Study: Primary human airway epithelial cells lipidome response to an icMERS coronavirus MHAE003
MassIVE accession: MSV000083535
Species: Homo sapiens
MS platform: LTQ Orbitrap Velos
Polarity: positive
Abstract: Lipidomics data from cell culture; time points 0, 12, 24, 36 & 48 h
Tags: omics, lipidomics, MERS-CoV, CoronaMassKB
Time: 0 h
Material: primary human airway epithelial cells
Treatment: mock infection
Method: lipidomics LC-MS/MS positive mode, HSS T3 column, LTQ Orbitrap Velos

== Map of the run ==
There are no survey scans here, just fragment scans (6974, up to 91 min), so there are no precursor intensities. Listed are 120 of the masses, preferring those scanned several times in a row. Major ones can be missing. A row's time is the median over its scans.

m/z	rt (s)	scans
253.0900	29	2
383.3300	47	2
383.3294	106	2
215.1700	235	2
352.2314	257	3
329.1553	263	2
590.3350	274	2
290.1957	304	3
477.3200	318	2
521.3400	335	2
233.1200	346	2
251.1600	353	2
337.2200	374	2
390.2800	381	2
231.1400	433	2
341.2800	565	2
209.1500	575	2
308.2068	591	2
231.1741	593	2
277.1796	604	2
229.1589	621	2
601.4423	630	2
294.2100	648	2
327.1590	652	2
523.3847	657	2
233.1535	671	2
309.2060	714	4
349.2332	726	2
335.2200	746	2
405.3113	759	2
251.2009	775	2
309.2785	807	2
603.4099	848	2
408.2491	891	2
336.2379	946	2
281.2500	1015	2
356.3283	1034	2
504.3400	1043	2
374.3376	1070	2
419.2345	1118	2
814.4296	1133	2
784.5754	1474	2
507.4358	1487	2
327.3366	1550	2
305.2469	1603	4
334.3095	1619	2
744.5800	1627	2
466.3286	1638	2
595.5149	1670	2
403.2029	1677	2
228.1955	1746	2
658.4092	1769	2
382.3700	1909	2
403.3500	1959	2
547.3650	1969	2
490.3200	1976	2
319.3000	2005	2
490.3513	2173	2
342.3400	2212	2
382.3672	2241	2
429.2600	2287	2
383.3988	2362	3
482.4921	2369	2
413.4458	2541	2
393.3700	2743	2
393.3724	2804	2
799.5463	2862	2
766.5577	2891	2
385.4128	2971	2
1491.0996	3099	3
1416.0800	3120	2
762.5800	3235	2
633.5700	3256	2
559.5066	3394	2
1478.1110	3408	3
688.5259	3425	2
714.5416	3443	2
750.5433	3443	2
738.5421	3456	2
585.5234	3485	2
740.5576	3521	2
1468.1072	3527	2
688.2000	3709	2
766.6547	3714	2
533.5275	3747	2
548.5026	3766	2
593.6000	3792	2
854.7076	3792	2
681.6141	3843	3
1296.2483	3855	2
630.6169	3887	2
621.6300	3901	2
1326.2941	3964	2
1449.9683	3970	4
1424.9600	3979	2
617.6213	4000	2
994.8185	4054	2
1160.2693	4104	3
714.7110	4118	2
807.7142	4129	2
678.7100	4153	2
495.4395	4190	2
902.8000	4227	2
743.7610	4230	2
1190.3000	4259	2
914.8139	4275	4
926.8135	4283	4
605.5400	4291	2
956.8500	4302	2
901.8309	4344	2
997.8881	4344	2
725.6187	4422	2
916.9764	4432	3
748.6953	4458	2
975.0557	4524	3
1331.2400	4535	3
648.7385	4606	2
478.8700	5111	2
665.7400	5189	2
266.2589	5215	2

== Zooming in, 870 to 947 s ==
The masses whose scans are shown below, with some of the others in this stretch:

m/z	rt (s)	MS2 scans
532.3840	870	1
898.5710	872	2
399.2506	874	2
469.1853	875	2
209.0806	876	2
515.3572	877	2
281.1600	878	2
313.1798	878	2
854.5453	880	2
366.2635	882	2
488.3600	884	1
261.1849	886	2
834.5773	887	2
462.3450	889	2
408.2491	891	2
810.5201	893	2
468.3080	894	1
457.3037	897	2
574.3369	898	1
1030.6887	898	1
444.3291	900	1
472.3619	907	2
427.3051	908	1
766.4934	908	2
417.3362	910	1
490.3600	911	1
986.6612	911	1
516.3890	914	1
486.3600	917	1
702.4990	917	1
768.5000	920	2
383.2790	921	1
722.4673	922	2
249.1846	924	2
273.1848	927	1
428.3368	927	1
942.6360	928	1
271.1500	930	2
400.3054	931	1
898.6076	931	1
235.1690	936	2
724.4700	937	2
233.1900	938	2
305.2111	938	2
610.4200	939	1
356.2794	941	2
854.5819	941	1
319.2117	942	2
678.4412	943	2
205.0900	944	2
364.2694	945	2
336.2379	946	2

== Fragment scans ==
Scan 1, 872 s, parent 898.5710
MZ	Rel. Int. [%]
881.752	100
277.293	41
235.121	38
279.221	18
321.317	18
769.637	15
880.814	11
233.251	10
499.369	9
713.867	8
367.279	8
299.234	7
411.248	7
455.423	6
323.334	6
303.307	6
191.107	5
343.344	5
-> Composition C44H84NO17+; not identified further. This scan alone may not settle the call. Some main peaks are unassigned, so the spectrum may be mixed.

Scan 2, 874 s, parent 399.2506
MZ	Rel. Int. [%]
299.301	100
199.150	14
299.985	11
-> Tentative composition C18H40O7P+. This scan alone may not settle the call. Some main peaks are unassigned, so the spectrum may be mixed.

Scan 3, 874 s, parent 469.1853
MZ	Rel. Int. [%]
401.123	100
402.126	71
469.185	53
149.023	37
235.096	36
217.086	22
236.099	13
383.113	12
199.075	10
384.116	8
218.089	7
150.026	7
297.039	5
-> Tentative composition C26H29O8+.
Fragment ions: m/z 149.023 C8H5O3+; m/z 199.075 C13H11O2+; m/z 217.086 C13H13O3+; m/z 235.096 C13H15O4+; m/z 297.039 C16H9O6+; m/z 383.113 C21H19O7+ (C5H10O lost); m/z 401.123 C21H21O8+ (C5H8 lost); m/z 469.185 C26H29O8+ precursor
Ranked candidates for C26H28O8 [M+H]+: CC1(C)COC(=O)c2ccc(cc2)C(=O)OCC(C)(C)COC(=O)c2ccc(cc2)C(=O)OC1 (0.27); CC1(C)COC(=O)c2cccc(c2)C(=O)OCC(C)(C)COC(=O)c2cccc(c2)C(=O)OC1 (0.18); CC1(C)COC(=O)c2ccccc2C(=O)OCC(C)(C)COC(=O)c2ccccc2C(=O)OC1 (0.11); O=C1OCCCCCOC(=O)c2ccc(cc2)C(=O)OCCCCCOC(=O)c2ccc1cc2 (0.09); not listed (0.35)

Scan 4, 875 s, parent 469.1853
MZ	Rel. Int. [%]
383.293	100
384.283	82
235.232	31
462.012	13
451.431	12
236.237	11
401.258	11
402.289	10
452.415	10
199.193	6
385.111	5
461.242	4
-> Tentative composition C26H29O8+. This scan alone may not settle the call. Some main peaks are unassigned, so the spectrum may be mixed.

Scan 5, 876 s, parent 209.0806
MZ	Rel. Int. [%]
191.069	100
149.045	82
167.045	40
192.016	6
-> Composition C11H13O4+; not identified further. This scan alone may not settle the call. Some main peaks are unassigned, so the spectrum may be mixed.

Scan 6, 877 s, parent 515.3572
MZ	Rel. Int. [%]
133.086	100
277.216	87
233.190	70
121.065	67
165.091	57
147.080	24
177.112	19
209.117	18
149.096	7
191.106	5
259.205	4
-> Tentatively CC(C)(C)CC(C)(C)c1ccc(OCCOCCOCCOCCOCCOCCOCCO)cc1 (C28H50O8, [M+H]+). Likely class: Benzene and substituted derivatives.
Fragment ions: m/z 121.065 C8H9O+; m/z 147.080 C10H11O+; m/z 149.096 C10H13O+; m/z 165.091 C10H13O2+; m/z 191.106 C12H15O2+; m/z 209.117 C12H17O3+; m/z 233.190 C16H25O+; m/z 259.205 C18H27O+; m/z 277.216 C18H29O2+
Ranked candidates for C28H50O8 [M+H]+: CC(C)(C)CC(C)(C)c1ccc(OCCOCCOCCOCCOCCOCCOCCO)cc1 (0.67); CCCCCCCCc1ccc(OCCOCCOCCOCCOCCOCCOCCO)cc1 (0.03); not listed (0.30)

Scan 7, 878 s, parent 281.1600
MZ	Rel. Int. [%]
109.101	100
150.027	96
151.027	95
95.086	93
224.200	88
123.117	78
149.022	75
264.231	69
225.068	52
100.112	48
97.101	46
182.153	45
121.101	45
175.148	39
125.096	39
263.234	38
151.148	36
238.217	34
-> Fragments with one fitting formula: 151.148 C11H19+, 100.112 C6H14N+, 97.101 C7H13+. No formula scored well. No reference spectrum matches.

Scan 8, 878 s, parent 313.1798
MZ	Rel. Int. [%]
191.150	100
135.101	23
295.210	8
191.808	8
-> Composition C20H25O3+; not identified further. This scan alone may not settle the call. Some main peaks are unassigned, so the spectrum may be mixed.

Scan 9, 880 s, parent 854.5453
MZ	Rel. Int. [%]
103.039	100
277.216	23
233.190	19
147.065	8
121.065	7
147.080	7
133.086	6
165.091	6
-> Tentatively CCCCCCCCc1ccc(OCCOCCOCCOCCOCCOCCOCCOCCOCCOCCOCCOCCOCCOCC(=O)O)cc1 or a related isomer (C42H76O16, [M+NH4]+).
Fragment ions: m/z 103.039 C4H7O3+; m/z 121.065 C8H9O+; m/z 133.086 C6H13O3+; m/z 147.065 C6H11O4+; m/z 147.080 C10H11O+; m/z 165.091 C10H13O2+; m/z 233.190 C16H25O+; m/z 277.216 C18H29O2+

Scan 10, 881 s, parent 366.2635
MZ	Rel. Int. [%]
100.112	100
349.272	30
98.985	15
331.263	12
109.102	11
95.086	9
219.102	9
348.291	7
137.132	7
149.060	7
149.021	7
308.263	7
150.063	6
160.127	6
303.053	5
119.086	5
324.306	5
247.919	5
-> Composition C21H36NO4+; not identified further. This scan alone may not settle the call.
Fragment ions: m/z 95.086 C7H11+; m/z 109.102 C8H13+; m/z 119.086 C9H11+; m/z 137.132 C10H17+; m/z 149.060 C9H9O2+

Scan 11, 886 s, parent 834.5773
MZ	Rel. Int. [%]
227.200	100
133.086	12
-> Tentatively CCCCCCCCCCCC(=O)OCCOCCOCCOCCOCCOCCOCCOCCOCCOCCOCCOCCOCCOCCO or a related isomer (C40H80O16, [M+NH4]+).
Fragment ions: m/z 133.086 C6H13O3+; m/z 227.200 C14H27O2+

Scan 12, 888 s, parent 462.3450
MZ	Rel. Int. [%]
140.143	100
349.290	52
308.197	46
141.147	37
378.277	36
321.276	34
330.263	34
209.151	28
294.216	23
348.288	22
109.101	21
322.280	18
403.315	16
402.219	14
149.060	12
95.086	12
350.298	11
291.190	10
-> Fragments with one fitting formula: 140.143 C9H18N+, 109.101 C8H13+, 95.086 C7H11+. No formula scored well. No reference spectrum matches.

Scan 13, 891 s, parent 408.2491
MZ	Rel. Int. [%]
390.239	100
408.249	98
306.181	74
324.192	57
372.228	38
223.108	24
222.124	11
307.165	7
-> Tentative composition C21H34N3O5+.
Fragment ions: m/z 222.124 C11H16N3O2+; m/z 223.108 C11H15N2O3+; m/z 306.181 C16H24N3O3+; m/z 307.165 C16H23N2O4+; m/z 324.192 C16H26N3O4+ (C5H8O lost); m/z 372.228 C21H30N3O3+ (2 H2O lost); m/z 390.239 C21H32N3O4+ (H2O lost); m/z 408.249 C21H34N3O5+ precursor

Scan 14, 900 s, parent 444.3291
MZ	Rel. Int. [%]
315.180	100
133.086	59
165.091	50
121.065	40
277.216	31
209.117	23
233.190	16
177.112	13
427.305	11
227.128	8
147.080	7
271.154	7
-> [M+NH4]+ of C24H42O6, probably CC(C)(C)CC(C)(C)c1ccc(OCCOCCOCCOCCOCCO)cc1. Likely class: Benzene and substituted derivatives.
Fragment ions: m/z 121.065 C8H9O+; m/z 147.080 C10H11O+; m/z 165.091 C10H13O2+; m/z 209.117 C12H17O3+; m/z 227.128 C12H19O4+; m/z 233.190 C16H25O+ (*CCOc1ccc(C(C)(C)CC(C)(C)C)cc1); m/z 271.154 C14H23O5+; m/z 315.180 C16H27O6+ (*c1ccc(OCCOCCOCCOCCOCCO)cc1); m/z 427.305 C24H43O6+ (NH3 lost)
Ranked candidates for C24H42O6 [M+NH4]+: CC(C)(C)CC(C)(C)c1ccc(OCCOCCOCCOCCOCCO)cc1 (0.71); CCCCCC(C)(C)c1ccc(OCCOCCOCCOCCOCCO)cc1 (0.04); not listed (0.25)

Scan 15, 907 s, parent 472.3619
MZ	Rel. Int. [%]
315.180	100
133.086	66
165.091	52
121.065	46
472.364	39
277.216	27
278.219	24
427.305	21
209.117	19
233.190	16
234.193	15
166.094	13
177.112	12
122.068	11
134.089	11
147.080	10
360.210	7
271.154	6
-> Likely formula C26H46O6 ([M+NH4]+, ion C26H50NO6+). Likely class: Benzene and substituted derivatives.
Fragment ions: m/z 121.065 C8H9O+; m/z 147.080 C10H11O+; m/z 165.091 C10H13O2+; m/z 209.117 C12H17O3+; m/z 233.190 C16H25O+; m/z 271.154 C14H23O5+; m/z 315.180 C16H27O6+; m/z 427.305 C24H43O6+ (C2H7N lost); m/z 472.364 C26H50NO6+ precursor
Ranked candidates for C26H46O6 [M+NH4]+: CCOCCOCCOCCOCCOCCOc1ccc(C(C)(C)CC(C)(C)C)cc1 (0.11); CCCCCCCC(C)(C)c1ccc(OCCOCCOCCOCCOCCO)cc1 (in silico) (0.03); not listed (0.86)

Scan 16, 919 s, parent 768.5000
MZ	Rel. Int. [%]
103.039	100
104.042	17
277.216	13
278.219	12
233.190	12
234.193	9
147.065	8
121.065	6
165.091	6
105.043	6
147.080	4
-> Likely formula C38H68O14 ([M+NH4]+, ion C38H72NO14+). What was isolated is the M+2 isotope of that ion.

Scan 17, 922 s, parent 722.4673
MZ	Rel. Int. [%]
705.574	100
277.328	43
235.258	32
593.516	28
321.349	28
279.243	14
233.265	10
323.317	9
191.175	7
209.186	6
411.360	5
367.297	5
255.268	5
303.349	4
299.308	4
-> Composition C36H68NO13+; not identified further. This scan alone may not settle the call. Some main peaks are unassigned, so the spectrum may be mixed.

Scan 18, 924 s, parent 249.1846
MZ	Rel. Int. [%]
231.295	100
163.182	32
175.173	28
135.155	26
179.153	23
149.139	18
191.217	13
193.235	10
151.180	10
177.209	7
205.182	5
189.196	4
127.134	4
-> Composition C16H25O2+; not identified further. This scan alone may not settle the call. Some main peaks are unassigned, so the spectrum may be mixed.

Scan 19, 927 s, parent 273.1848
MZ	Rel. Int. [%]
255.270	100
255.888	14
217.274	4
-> Tentative composition C18H25O2+. Another ion of the same compound would help confirm this. Some main peaks are unassigned, so the spectrum may be mixed.

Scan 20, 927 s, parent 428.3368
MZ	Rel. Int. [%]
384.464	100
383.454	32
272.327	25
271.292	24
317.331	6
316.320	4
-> Composition C24H46NO5+; not identified further. This scan alone may not settle the call. Some main peaks are unassigned, so the spectrum may be mixed.

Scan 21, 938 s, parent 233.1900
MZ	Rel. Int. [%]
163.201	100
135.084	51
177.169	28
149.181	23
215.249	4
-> Composition C16H25O+; not identified further. This scan alone may not settle the call. Some main peaks are unassigned, so the spectrum may be mixed.

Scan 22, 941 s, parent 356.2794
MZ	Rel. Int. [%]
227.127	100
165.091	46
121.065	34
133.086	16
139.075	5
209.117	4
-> Tentatively CC(C)(C)CC(C)(C)c1ccc(OCCOCCOCCO)cc1 (C20H34O4, [M+NH4]+). Likely class: Benzene and substituted derivatives.
Fragment ions: m/z 121.065 C8H9O+; m/z 139.075 C8H11O2+; m/z 165.091 C10H13O2+; m/z 227.127 C12H19O4+
Ranked candidates for C20H34O4 [M+NH4]+: CC(C)(C)CC(C)(C)c1ccc(OCCOCCOCCO)cc1 (0.65); CCCCCC(C)(C)c1ccc(OCCOCCOCCO)cc1 (0.06); not listed (0.29)

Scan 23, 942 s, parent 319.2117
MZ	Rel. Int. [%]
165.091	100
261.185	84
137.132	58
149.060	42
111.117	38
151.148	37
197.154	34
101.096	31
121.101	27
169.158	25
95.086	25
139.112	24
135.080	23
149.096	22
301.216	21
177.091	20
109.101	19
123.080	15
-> Fragments with one fitting formula: 151.148 C11H19+, 137.132 C10H17+, 111.117 C8H15+, 109.101 C8H13+, 95.086 C7H11+. Candidate ion formulas, none certain: C17H27N4O2+ 0.21. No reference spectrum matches.

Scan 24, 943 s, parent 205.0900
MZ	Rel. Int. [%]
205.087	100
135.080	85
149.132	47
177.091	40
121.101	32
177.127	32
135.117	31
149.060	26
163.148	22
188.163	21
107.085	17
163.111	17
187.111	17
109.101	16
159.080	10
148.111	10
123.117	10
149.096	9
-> Fragments with one fitting formula: 123.117 C9H15+, 109.101 C8H13+. No formula scored well. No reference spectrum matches.

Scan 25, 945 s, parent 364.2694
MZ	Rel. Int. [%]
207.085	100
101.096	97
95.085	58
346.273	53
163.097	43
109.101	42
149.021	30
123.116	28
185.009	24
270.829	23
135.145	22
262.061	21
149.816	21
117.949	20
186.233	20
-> Fragments with one fitting formula: 123.116 C9H15+, 109.101 C8H13+, 101.096 C6H13O+, 95.085 C7H11+. Candidate ion formulas, none certain: C18H38NO6+ 0.44. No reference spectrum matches.

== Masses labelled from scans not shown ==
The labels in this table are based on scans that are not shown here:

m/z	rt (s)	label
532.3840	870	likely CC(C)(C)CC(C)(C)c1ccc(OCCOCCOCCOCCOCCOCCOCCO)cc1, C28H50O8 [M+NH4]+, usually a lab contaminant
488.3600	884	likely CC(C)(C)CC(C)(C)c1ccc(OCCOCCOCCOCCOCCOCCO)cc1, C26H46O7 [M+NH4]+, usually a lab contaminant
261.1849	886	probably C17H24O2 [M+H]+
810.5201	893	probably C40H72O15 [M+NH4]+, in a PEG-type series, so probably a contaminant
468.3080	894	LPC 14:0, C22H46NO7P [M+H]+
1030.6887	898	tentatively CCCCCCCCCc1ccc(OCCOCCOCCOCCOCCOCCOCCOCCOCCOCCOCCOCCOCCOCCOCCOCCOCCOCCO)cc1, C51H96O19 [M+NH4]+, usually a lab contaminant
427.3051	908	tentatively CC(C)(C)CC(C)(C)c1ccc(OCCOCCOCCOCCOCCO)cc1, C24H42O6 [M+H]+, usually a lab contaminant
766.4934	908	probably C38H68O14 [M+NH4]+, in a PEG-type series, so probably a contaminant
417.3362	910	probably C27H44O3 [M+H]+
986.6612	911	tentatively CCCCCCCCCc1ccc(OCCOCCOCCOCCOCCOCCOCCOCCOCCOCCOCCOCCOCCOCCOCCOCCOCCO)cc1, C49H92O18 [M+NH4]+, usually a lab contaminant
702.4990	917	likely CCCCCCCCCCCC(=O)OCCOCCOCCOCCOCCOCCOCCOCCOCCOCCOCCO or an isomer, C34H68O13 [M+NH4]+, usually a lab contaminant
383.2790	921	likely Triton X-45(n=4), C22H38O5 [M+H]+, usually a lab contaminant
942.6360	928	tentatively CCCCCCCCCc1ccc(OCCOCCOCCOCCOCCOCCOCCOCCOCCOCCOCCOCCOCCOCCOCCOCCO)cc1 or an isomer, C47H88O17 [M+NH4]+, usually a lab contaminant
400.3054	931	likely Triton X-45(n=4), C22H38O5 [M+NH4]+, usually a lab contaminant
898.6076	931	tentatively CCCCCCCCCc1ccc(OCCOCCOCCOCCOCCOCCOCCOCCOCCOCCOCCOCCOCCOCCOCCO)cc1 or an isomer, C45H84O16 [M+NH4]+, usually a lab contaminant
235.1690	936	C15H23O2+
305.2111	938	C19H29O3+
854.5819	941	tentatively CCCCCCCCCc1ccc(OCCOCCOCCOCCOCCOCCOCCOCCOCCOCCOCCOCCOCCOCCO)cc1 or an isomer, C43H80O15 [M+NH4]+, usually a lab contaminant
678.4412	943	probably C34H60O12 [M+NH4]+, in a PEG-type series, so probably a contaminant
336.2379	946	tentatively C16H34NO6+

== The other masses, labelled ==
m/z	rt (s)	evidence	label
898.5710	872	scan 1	probably C44H84NO17+ (the spectrum may be mixed), in a PEG-type series, so probably a contaminant
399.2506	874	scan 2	tentatively C18H40O7P+ (the spectrum may be mixed)
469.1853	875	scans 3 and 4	tentatively C26H29O8+
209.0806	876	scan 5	probably C11H13O4+ (the spectrum may be mixed)
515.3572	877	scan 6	tentatively CC(C)(C)CC(C)(C)c1ccc(OCCOCCOCCOCCOCCOCCOCCO)cc1, C28H50O8 [M+H]+, usually a lab contaminant
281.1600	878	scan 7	unknown
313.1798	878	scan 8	probably C20H25O3+ (the spectrum may be mixed)
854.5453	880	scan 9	tentatively CCCCCCCCc1ccc(OCCOCCOCCOCCOCCOCCOCCOCCOCCOCCOCCOCCOCCOCC(=O)O)cc1 or an isomer, C42H76O16 [M+NH4]+, usually a lab contaminant
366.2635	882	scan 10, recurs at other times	probably C21H36NO4+ (perhaps background, or a peak's tail)
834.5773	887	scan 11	tentatively CCCCCCCCCCCC(=O)OCCOCCOCCOCCOCCOCCOCCOCCOCCOCCOCCOCCOCCOCCO or an isomer, C40H80O16 [M+NH4]+, usually a lab contaminant
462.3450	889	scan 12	unknown
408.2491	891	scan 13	tentatively C21H34N3O5+
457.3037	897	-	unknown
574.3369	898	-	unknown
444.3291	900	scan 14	likely CC(C)(C)CC(C)(C)c1ccc(OCCOCCOCCOCCOCCO)cc1, C24H42O6 [M+NH4]+, usually a lab contaminant
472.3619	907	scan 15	probably C26H46O6 [M+NH4]+
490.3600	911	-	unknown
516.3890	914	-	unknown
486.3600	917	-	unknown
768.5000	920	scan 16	perhaps an isotope peak of C38H72NO14+
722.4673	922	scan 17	probably C36H68NO13+ (the spectrum may be mixed), in a PEG-type series, so probably a contaminant
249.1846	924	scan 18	probably C16H25O2+ (the spectrum may be mixed)
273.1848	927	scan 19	tentatively C18H25O2+ (the spectrum may be mixed)
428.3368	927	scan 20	probably C24H46NO5+ (the spectrum may be mixed)
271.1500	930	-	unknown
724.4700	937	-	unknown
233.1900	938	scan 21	probably C16H25O+ (the spectrum may be mixed)
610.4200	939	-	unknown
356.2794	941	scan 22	tentatively CC(C)(C)CC(C)(C)c1ccc(OCCOCCOCCO)cc1, C20H34O4 [M+NH4]+, usually a lab contaminant
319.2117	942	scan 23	unknown
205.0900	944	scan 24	unknown
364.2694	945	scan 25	unknown